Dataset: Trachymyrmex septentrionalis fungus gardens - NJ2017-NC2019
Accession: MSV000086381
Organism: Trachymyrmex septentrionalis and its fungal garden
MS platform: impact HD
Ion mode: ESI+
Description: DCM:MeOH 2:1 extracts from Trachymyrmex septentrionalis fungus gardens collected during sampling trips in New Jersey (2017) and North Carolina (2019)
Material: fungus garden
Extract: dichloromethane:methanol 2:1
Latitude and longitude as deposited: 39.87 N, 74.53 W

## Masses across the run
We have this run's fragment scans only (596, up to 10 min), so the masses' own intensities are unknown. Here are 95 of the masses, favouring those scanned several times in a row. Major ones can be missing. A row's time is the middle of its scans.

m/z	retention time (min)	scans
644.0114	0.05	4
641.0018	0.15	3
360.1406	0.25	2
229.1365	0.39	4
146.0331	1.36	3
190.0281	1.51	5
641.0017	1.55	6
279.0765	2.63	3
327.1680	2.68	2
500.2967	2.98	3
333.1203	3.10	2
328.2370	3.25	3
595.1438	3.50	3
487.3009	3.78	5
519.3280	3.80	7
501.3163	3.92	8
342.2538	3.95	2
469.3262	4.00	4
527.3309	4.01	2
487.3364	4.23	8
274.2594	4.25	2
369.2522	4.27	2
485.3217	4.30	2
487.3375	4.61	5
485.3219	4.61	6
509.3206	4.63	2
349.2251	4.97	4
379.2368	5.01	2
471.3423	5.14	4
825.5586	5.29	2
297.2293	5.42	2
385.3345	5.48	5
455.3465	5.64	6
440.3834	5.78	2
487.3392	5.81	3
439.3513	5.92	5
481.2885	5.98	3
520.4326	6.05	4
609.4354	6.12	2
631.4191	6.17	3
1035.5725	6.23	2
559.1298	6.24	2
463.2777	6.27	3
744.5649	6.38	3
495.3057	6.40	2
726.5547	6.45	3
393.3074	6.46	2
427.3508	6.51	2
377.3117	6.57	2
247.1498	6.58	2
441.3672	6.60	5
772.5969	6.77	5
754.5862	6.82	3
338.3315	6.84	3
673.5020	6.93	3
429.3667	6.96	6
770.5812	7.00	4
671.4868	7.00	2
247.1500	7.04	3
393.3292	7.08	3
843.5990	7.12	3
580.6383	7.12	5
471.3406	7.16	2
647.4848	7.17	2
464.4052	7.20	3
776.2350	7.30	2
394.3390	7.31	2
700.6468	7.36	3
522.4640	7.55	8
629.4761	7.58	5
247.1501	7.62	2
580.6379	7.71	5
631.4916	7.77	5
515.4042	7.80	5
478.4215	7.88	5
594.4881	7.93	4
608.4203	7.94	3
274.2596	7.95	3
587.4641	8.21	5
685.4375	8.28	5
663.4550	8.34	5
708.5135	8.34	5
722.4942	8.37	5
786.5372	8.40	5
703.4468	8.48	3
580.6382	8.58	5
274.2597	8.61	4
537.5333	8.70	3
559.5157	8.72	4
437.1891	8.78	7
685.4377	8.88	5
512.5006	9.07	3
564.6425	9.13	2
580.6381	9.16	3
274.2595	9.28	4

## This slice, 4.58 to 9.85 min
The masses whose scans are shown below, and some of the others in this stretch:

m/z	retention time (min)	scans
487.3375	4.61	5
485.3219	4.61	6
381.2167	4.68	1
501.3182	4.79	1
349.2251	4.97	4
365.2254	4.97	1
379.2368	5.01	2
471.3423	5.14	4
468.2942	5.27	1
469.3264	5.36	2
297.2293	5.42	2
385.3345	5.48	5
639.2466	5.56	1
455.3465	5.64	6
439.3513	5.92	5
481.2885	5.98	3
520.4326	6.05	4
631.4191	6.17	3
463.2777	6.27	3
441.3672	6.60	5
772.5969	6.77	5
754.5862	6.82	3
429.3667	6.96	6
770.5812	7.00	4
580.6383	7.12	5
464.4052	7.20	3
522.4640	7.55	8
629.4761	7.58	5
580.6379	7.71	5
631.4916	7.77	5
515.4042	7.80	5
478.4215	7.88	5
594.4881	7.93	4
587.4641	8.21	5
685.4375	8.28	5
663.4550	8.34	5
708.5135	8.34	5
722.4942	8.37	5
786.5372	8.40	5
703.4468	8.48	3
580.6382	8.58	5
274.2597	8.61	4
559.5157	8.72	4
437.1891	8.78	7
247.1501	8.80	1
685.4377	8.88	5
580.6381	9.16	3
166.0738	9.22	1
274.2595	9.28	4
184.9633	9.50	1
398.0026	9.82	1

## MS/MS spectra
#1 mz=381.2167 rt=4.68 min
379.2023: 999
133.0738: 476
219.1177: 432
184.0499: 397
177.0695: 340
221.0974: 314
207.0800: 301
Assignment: Tentative composition C23H29N2O3+. This scan alone may not settle the call.

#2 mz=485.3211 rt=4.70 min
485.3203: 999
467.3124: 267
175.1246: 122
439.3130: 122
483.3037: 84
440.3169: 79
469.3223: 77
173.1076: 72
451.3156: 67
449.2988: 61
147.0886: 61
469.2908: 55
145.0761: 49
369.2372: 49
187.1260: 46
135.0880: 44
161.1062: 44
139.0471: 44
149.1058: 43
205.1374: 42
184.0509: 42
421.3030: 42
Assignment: Mass differences fit 2 H2O to 449.2988, CH2O2 + H2O to 421.3030. Low-mass fragments fit 173.1076 C11H13N2+, 145.0761 C9H9N2+.

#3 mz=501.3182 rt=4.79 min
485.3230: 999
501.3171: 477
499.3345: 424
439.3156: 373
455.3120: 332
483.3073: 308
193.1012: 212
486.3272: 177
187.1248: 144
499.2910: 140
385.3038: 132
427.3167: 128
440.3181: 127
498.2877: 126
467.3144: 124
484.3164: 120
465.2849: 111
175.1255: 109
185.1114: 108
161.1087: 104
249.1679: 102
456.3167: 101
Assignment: Mass differences fit H2O to 483.3073, CH2O2 to 455.3120, C2H2O3 to 427.3167.

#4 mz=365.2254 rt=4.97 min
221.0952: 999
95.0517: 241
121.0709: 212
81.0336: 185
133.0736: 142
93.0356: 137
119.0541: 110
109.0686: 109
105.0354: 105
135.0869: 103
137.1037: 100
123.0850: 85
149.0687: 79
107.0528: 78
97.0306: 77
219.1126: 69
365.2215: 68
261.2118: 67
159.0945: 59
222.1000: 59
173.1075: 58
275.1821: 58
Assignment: Low-mass fragments fit 173.1075 C11H13N2+, 81.0336 C5H5O+.

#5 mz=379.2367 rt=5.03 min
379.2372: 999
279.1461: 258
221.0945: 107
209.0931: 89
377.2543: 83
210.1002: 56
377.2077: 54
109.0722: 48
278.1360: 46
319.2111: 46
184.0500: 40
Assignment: Tentative composition C22H32N2NaO2+. Estimated probability 0.57.

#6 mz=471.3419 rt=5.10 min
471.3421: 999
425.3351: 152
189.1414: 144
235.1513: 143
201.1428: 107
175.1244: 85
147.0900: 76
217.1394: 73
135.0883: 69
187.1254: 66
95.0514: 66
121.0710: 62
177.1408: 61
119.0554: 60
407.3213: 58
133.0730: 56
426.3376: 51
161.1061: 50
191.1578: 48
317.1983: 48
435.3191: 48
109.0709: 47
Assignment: Mass differences fit 2 H2O to 435.3191, CH2O2 to 425.3351.

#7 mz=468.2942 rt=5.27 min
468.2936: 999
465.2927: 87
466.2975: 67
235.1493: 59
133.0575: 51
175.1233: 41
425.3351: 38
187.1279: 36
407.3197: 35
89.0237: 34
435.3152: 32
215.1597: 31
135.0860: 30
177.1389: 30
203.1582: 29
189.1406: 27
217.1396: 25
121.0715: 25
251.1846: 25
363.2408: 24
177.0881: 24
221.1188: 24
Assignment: Low-mass fragments fit 89.0237 C3H5O3+.

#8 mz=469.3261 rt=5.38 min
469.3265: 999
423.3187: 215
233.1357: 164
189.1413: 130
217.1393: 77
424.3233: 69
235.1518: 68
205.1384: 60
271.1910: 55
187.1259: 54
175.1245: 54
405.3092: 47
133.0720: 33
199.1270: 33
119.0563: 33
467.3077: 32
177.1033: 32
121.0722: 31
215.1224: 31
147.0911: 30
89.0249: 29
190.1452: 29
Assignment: Mass differences fit CH2O2 to 423.3187, CH2O2 + H2O to 405.3092.

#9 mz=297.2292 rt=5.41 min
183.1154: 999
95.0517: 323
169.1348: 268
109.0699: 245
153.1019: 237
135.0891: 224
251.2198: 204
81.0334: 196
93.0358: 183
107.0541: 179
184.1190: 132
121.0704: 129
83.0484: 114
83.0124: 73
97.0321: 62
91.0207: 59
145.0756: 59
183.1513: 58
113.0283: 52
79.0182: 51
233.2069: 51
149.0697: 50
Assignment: Low-mass fragments fit 153.1019 C8H13N2O+, 83.0124 C4H3O2+, 81.0334 C5H5O+, 79.0182 C5H3O+.

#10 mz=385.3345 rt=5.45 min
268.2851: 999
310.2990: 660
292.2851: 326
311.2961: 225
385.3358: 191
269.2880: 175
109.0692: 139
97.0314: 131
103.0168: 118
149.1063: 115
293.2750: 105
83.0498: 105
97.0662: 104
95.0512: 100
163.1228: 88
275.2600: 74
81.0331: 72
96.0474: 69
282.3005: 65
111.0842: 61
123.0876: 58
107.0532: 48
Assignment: Low-mass fragments fit 163.1228 C10H15N2+, 81.0331 C5H5O+.

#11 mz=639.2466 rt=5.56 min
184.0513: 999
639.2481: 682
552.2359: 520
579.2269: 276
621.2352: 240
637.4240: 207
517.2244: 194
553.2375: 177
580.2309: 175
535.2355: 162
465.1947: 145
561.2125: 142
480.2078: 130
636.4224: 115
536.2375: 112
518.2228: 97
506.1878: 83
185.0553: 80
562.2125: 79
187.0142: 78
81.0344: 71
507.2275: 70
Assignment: Mass differences fit H2O to 621.2352. Likely formula C35H34N4O8 ([M+H]+, ion C35H35N4O8+). Estimated probability 0.76.

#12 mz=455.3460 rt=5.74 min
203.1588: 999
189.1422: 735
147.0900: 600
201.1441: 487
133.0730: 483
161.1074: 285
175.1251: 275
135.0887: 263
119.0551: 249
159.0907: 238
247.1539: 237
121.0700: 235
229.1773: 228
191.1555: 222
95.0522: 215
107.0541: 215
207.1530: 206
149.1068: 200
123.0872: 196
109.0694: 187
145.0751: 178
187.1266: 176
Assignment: Low-mass fragments fit 161.1074 C10H13N2+, 149.1068 C9H13N2+.

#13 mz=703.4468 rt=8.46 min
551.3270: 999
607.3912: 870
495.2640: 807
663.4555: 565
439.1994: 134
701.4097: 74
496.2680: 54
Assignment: Tentative composition C42H65NaO5P+. Estimated probability 0.87.

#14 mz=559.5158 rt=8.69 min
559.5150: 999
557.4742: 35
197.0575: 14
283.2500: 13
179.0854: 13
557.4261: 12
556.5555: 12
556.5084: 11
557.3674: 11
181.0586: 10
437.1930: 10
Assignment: Likely inorganic or metal-containing ion. This scan alone may not settle the call. Estimated probability 0.78.

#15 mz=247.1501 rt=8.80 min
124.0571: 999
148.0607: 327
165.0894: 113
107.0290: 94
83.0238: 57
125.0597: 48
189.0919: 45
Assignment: Unassigned.

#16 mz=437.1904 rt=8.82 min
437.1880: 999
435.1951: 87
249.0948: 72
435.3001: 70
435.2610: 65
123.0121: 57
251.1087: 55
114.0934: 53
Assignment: Tentative composition C25H29N2O3S+. This scan alone may not settle the call.

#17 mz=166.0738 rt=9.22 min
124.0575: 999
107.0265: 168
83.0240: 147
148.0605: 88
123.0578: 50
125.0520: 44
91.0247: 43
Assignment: Low-mass fragments fit 83.0240 C3H3N2O+.

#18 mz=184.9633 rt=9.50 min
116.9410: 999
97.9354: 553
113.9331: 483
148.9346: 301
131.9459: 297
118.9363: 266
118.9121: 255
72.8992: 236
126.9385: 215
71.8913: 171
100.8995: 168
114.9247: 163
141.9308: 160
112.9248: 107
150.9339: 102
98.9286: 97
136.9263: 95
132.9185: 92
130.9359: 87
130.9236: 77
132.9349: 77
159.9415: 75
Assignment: Likely inorganic or metal-containing ion. Estimated probability 0.80.

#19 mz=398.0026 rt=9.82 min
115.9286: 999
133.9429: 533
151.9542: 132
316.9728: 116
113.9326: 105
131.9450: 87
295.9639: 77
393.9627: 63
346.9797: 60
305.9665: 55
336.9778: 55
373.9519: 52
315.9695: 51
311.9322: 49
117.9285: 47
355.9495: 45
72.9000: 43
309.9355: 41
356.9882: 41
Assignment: Likely inorganic or metal-containing ion. Estimated probability 0.65.

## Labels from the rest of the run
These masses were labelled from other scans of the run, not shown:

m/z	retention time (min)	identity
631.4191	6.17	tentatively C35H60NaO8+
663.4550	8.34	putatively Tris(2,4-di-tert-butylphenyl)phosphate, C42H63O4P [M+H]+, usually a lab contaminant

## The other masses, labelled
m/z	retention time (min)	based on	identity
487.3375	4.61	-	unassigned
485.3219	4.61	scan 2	unassigned
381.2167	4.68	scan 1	tentatively C23H29N2O3+
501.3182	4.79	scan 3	unassigned
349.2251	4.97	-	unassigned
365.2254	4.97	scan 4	unassigned
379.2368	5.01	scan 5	tentatively C22H32N2NaO2+
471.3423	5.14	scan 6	unassigned
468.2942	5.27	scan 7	unassigned
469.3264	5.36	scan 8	unassigned
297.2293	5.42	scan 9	unassigned
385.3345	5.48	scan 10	unassigned
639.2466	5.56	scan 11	probably C35H34N4O8 [M+H]+
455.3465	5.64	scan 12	unassigned
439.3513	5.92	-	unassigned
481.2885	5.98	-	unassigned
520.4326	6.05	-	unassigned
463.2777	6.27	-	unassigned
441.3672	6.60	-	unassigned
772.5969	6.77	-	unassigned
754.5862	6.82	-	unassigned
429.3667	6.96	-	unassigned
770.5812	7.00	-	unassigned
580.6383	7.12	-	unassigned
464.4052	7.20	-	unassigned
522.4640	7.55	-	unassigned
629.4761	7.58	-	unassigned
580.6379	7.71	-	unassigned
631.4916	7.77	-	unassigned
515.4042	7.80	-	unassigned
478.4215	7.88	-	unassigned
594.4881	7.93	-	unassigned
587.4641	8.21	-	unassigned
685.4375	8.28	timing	probably [M+Na]+ of the molecule that gives 663.4550 (putatively Tris(2,4-di-tert-butylphenyl)phosphate), usually a lab contaminant
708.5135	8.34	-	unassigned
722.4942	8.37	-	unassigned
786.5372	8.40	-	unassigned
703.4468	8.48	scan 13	tentatively C42H65NaO5P+
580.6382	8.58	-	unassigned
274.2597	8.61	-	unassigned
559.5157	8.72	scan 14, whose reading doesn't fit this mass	unassigned
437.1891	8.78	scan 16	tentatively C25H29N2O3S+
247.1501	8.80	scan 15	unassigned
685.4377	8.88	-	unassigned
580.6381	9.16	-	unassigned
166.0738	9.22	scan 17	unassigned
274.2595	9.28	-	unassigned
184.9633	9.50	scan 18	probably an inorganic or metal-containing ion
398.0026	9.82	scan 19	probably an inorganic or metal-containing ion

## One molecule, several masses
- At 8.34 min, 2 masses probably come from one molecule, putatively Tris(2,4-di-tert-butylphenyl)phosphate (C42H63O4P), usually a lab contaminant: 663.4550 [M+H]+ and 685.4375 [M+Na]+.